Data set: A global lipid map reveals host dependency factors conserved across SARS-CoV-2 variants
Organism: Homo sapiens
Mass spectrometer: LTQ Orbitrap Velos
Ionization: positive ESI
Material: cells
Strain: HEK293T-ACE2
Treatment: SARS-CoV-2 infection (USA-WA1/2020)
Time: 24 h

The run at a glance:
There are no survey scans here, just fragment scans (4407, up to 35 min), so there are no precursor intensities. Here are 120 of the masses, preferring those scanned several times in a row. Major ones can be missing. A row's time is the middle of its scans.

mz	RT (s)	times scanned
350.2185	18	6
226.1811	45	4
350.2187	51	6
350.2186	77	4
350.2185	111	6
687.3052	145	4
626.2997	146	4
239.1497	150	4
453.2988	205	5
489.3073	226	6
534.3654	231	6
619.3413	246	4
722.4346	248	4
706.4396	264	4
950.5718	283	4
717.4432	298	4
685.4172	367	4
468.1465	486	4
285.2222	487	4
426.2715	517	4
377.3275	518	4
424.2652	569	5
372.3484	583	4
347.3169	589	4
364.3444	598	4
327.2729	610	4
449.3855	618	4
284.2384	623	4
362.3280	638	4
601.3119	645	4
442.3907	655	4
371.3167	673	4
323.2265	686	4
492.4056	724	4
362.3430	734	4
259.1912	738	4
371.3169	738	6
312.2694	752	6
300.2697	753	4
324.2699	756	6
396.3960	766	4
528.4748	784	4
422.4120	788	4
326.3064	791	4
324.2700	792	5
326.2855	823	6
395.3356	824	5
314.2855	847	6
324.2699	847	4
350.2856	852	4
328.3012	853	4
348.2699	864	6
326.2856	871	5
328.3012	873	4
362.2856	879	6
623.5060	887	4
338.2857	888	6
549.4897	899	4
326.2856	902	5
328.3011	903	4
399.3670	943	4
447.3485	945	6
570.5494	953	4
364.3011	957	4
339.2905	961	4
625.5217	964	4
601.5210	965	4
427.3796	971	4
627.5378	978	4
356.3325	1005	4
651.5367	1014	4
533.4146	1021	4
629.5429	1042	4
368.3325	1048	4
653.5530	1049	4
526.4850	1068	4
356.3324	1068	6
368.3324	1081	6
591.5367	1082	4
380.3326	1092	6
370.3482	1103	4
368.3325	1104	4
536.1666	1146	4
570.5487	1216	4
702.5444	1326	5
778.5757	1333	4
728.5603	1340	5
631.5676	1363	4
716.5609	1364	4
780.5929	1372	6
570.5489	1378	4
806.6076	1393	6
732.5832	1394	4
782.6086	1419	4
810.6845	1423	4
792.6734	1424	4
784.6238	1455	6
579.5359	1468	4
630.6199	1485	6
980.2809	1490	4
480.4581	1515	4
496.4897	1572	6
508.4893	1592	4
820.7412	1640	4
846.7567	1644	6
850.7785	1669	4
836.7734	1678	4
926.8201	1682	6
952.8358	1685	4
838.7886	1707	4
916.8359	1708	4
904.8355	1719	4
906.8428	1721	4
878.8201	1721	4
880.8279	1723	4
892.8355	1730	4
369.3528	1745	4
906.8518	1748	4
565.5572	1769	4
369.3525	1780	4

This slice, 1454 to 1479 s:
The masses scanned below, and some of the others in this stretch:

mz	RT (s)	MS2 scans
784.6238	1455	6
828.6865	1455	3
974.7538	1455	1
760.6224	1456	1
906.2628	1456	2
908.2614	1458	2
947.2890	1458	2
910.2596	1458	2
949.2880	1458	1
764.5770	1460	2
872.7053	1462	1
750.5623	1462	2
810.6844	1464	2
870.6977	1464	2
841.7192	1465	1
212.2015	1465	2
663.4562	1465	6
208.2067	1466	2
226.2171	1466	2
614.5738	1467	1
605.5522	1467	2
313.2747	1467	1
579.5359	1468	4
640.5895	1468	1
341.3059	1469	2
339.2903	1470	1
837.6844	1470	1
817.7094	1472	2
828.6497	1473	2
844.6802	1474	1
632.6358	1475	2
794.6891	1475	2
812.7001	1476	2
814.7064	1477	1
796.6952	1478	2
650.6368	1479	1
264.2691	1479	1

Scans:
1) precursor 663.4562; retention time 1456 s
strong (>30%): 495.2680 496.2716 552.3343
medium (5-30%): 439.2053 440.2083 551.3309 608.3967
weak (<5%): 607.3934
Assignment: Likely Tris(2,4-di-tert-butylphenyl)phosphate, CC(C)(C)c1ccc(OP(=O)(Oc2ccc(C(C)(C)C)cc2C(C)(C)C)Oc2ccc(C(C)(C)C)cc2C(C)(C)C)c(C(C)(C)C)c1 (C42H63O4P, [M+H]+).

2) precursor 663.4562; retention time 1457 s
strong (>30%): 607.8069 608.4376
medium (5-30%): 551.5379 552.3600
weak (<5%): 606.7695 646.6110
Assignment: Likely Tris(2,4-di-tert-butylphenyl)phosphate, CC(C)(C)c1ccc(OP(=O)(Oc2ccc(C(C)(C)C)cc2C(C)(C)C)Oc2ccc(C(C)(C)C)cc2C(C)(C)C)c(C(C)(C)C)c1 (C42H63O4P, [M+H]+). Class: Organic phosphoric acids and derivatives. This scan alone may not settle the call.
Chance of each structure for C42H63O4P [M+H]+:
- Tris(2,4-di-tert-butylphenyl)phosphate, CC(C)(C)c1ccc(OP(=O)(Oc2ccc(C(C)(C)C)cc2C(C)(C)C)Oc2ccc(C(C)(C)C)cc2C(C)(C)C)c(C(C)(C)C)c1: 77%
- something else: 23%
Peak formulas, by exact mass:
- 608.4376 C39H61O3P+•

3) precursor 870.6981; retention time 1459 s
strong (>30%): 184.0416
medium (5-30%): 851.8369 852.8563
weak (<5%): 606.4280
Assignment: Ion formula probably C50H97NO8P+. This scan alone may not settle the call. Much of the strong signal is not assigned to this ion.

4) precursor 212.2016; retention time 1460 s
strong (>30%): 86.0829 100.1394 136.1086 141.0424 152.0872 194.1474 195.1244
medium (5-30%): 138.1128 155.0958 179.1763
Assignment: Ion formula probably C13H26NO+. Much of the strong signal is not assigned to this ion.

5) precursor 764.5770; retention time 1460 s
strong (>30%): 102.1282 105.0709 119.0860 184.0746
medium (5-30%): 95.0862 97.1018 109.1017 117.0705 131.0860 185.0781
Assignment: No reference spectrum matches. No formula scored well. Fragments with one fitting formula: 131.0860 C10H11+, 119.0860 C9H11+, 117.0705 C9H9+, 109.1017 C8H13+, 105.0709 C8H9+, 102.1282 C6H16N+, 97.1018 C7H13+, 95.0862 C7H11+.

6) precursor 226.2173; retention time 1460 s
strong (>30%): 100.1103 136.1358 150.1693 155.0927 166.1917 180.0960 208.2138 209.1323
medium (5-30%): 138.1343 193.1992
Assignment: Ion formula probably C14H28NO+. This scan alone may not settle the call. Much of the strong signal is not assigned to this ion.

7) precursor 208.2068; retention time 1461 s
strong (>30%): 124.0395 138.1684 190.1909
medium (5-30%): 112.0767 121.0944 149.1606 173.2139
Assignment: Ion formula probably C14H26N+. Much of the strong signal is not assigned to this ion.

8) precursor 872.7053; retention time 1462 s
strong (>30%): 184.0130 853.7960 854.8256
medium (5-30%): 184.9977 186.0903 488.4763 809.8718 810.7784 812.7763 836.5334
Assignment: Ion formula probably C50H97NO8P+. What was isolated is the M+2 isotope of that ion.

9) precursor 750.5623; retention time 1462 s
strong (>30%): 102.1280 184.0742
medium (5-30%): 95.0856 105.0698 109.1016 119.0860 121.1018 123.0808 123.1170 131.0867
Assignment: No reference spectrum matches. No formula scored well. Fragments with one fitting formula: 123.1170 C9H15+, 123.0808 C8H11O+, 121.1018 C9H13+, 119.0860 C9H11+, 109.1016 C8H13+, 105.0698 C8H9+, 102.1280 C6H16N+, 95.0856 C7H11+.

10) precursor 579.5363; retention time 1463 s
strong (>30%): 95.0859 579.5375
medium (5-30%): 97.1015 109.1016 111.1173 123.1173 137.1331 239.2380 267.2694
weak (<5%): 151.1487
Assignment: Ion formula C37H71O4+; adduct and structure open. Class: Glycerolipids.
Peak formulas, by exact mass:
- 95.0859 C7H11+
- 97.1015 C7H13+
- 109.1016 C8H13+
- 111.1173 C8H15+
- 123.1173 C9H15+
- 137.1331 C10H17+
- 151.1487 C11H19+
- 239.2380 C16H31O+
- 267.2694 C18H35O+
- 579.5375 precursor

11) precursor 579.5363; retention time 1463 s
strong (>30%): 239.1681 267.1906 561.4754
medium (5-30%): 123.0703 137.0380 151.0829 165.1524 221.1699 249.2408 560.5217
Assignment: Ion formula C37H71O4+; adduct and structure open. This scan alone may not settle the call. Much of the strong signal is not assigned to this ion.

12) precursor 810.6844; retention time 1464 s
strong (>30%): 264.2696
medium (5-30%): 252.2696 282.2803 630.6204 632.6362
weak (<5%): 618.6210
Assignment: Fragments are those of a hexosylceramide. Mass fits HexCer 18:1;O2/24:1, C48H91NO8, as [M+H]+.
Peak formulas, by exact mass:
- 252.2696 C17H34N+
- 264.2696 C18H34N+
- 282.2803 C18H36NO+
- 630.6204 C42H80NO2+
- 632.6362 C42H82NO2+

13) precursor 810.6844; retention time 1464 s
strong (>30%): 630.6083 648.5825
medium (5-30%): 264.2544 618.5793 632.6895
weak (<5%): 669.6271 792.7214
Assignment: Ion formula probably C48H92NO8+. This scan alone may not settle the call.

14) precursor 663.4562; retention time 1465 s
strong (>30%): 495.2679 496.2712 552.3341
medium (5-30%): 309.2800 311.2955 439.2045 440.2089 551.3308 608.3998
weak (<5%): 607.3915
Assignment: Likely Tris(2,4-di-tert-butylphenyl)phosphate, CC(C)(C)c1ccc(OP(=O)(Oc2ccc(C(C)(C)C)cc2C(C)(C)C)Oc2ccc(C(C)(C)C)cc2C(C)(C)C)c(C(C)(C)C)c1 (C42H63O4P, [M+H]+).

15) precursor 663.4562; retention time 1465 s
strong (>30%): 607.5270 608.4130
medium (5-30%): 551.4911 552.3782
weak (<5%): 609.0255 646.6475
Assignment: Ion formula C42H64O4P+; adduct and structure open. This scan alone may not settle the call.

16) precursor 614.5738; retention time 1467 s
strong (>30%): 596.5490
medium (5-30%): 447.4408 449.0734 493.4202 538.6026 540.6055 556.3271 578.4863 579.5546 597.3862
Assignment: Ion formula probably C37H76NO5+. This scan alone may not settle the call.

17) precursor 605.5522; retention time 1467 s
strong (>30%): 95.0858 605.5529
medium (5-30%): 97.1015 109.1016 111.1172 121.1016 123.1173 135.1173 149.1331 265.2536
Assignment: Ion C39H73O4+, likely [M+H-H2O]+ of C39H74O5; structure open. Class: Glycerolipids.
Peak formulas, by exact mass:
- 95.0858 C7H11+
- 97.1015 C7H13+
- 109.1016 C8H13+
- 111.1172 C8H15+
- 121.1016 C9H13+
- 123.1173 C9H15+
- 135.1173 C10H15+
- 149.1331 C11H17+
- 265.2536 C18H33O+
- 605.5529 precursor

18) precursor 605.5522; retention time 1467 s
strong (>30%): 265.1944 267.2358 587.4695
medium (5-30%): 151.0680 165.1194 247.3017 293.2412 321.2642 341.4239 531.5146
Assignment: Ion formula C39H73O4+; adduct and structure open. This scan alone may not settle the call.

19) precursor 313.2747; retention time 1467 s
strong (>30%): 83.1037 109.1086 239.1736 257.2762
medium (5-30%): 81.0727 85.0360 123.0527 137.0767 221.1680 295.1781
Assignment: Ion formula probably C19H37O3+. This scan alone may not settle the call. Much of the strong signal is not assigned to this ion.

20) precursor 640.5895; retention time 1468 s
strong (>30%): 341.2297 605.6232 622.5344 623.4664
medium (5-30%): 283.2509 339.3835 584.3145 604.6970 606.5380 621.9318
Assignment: Ion formula probably C39H78NO5+. Much of the strong signal is not assigned to this ion.

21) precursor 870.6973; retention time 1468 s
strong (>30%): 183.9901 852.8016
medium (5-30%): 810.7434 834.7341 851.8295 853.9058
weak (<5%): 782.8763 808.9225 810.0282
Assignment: Ion formula probably C50H97NO8P+. This scan alone may not settle the call. Much of the strong signal is not assigned to this ion.

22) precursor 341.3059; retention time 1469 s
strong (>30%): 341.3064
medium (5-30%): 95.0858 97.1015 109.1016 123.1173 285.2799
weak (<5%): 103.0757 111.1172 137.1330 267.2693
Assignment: Ion formula C21H41O3+; adduct and structure open.
Peak formulas, by exact mass:
- 95.0858 C7H11+
- 97.1015 C7H13+
- 103.0757 C5H11O2+
- 109.1016 C8H13+
- 111.1172 C8H15+
- 123.1173 C9H15+
- 137.1330 C10H17+
- 267.2693 C18H35O+
- 285.2799 C18H37O2+
- 341.3064 precursor

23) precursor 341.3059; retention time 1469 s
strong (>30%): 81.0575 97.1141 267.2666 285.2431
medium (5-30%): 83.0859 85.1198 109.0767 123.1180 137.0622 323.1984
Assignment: Ion formula probably C21H41O3+.

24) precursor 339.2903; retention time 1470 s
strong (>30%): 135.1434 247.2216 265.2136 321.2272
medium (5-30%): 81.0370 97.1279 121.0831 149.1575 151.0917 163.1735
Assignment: Ion formula C21H39O3+; adduct and structure open. This scan alone may not settle the call. Much of the strong signal is not assigned to this ion.

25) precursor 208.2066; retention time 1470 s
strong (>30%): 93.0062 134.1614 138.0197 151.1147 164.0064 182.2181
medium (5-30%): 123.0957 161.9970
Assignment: Ion formula probably C14H26N+. Much of the strong signal is not assigned to this ion.

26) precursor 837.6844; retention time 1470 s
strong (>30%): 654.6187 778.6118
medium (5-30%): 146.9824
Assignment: Probably SM 42:1;O2, C47H95N2O6P, as [M+Na]+.
Peak formulas, by exact mass:
- 146.9824 C2H5NaO4P+
- 778.6118 C44H86NNaO6P+

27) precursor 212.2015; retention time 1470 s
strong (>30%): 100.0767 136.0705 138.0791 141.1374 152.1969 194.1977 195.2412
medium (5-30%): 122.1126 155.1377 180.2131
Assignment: Ion C13H26NO+, likely [M+H]+ of C13H25NO; structure open. Much of the strong signal is not assigned to this ion.

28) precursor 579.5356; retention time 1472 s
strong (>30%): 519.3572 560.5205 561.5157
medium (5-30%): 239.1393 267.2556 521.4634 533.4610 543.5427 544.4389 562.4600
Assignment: Ion formula C37H71O4+; adduct and structure open. This scan alone may not settle the call.

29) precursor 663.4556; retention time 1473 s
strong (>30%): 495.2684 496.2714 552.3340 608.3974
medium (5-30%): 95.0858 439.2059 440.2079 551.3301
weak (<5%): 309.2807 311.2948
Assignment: Likely Tris(2,4-di-tert-butylphenyl)phosphate, CC(C)(C)c1ccc(OP(=O)(Oc2ccc(C(C)(C)C)cc2C(C)(C)C)Oc2ccc(C(C)(C)C)cc2C(C)(C)C)c(C(C)(C)C)c1 (C42H63O4P, [M+H]+).

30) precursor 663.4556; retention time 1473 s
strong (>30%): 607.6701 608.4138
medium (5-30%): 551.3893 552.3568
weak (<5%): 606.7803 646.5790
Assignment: Ion formula C42H64O4P+; adduct and structure open. This scan alone may not settle the call.

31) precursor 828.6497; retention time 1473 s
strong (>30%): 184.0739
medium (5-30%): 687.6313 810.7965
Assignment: Ion formula C47H91NO8P+; adduct and structure open. Class: Glycerophospholipids.
Peak formulas, by exact mass:
- 184.0739 C5H15NO4P+
- 687.6313 C45H83O4+

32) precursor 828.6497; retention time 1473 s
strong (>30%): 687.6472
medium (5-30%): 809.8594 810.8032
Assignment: Tentatively the lipid PE 42:2 (C47H90NO8P, [M+H]+).

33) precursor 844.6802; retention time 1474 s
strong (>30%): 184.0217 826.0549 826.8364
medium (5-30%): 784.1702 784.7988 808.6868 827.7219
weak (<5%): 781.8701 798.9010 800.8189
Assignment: Ion formula probably C48H95NO8P+. This scan alone may not settle the call.

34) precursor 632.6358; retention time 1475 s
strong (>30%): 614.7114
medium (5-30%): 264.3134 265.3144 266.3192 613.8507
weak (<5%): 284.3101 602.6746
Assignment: Ion formula C42H82NO2+; adduct and structure open. This scan alone may not settle the call. Much of the strong signal is not assigned to this ion.

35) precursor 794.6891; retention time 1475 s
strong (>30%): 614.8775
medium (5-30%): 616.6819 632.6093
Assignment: Ion formula C48H92NO7+; adduct and structure open. This scan alone may not settle the call. Much of the strong signal is not assigned to this ion.

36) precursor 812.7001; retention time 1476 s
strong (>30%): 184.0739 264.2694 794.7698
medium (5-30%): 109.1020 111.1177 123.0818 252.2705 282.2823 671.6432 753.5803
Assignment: Fragments are those of a hexosylceramide. Mass fits HexCer 18:1;O2/24:0, C48H93NO8, as [M+H]+.
Peak formulas, by exact mass:
- 109.1020 C8H13+
- 111.1177 C8H15+
- 123.0818 C8H11O+
- 252.2705 C17H34N+
- 264.2694 C18H34N+

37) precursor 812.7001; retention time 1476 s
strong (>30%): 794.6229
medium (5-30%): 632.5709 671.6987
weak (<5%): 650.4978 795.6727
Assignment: Ion formula C48H94NO8+; adduct and structure open. This scan alone may not settle the call. Much of the strong signal is not assigned to this ion.

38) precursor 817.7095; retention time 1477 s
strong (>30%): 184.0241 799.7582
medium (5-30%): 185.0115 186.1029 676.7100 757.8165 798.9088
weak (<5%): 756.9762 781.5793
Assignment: Ion formula probably C47H96N2O6P+. What was isolated is the M+2 isotope of that ion.

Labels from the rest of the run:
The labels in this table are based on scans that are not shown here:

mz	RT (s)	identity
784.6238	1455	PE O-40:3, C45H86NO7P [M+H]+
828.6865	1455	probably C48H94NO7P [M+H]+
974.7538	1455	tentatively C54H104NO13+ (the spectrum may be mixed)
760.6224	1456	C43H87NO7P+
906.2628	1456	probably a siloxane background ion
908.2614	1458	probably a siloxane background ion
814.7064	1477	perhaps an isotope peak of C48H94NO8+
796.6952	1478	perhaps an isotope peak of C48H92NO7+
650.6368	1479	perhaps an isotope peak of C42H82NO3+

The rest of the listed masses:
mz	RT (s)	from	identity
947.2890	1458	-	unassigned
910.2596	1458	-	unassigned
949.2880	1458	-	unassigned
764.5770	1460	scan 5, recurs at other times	unassigned (perhaps background, or a peak's tail)
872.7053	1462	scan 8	perhaps an isotope peak of C50H97NO8P+
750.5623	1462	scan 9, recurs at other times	unassigned (perhaps background, or a peak's tail)
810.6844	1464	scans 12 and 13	HexCer 18:1;O2/24:1, C48H91NO8 [M+H]+
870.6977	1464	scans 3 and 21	tentatively C50H97NO8P+ (the spectrum may be mixed)
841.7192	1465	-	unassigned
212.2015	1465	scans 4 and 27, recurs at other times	probably C13H25NO [M+H]+ (the spectrum may be mixed) (perhaps background, or a peak's tail)
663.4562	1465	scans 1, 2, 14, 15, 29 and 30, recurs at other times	likely Tris(2,4-di-tert-butylphenyl)phosphate, C42H63O4P [M+H]+, usually a lab contaminant (perhaps background, or a peak's tail)
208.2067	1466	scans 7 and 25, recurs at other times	tentatively C14H26N+ (the spectrum may be mixed) (perhaps background, or a peak's tail)
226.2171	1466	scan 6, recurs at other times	tentatively C14H28NO+ (the spectrum may be mixed) (perhaps background, or a peak's tail)
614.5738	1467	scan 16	tentatively C37H76NO5+
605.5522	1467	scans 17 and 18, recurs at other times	probably C39H74O5 [M+H-H2O]+ (perhaps background, or a peak's tail)
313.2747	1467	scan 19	tentatively C19H37O3+ (the spectrum may be mixed)
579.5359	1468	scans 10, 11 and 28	C37H71O4+
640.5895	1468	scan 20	tentatively C39H78NO5+ (the spectrum may be mixed)
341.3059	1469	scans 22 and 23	C21H41O3+
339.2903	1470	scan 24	probably C21H39O3+ (the spectrum may be mixed)
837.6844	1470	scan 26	likely SM 42:1;O2, C47H95N2O6P [M+Na]+
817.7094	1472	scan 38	perhaps an isotope peak of C47H96N2O6P+
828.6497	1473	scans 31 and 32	tentatively PE 42:2, C47H90NO8P [M+H]+
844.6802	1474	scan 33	tentatively C48H95NO8P+
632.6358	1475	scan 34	probably C42H82NO2+ (the spectrum may be mixed)
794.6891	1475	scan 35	probably C48H92NO7+ (the spectrum may be mixed)
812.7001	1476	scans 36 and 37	HexCer 18:1;O2/24:0, C48H93NO8 [M+H]+
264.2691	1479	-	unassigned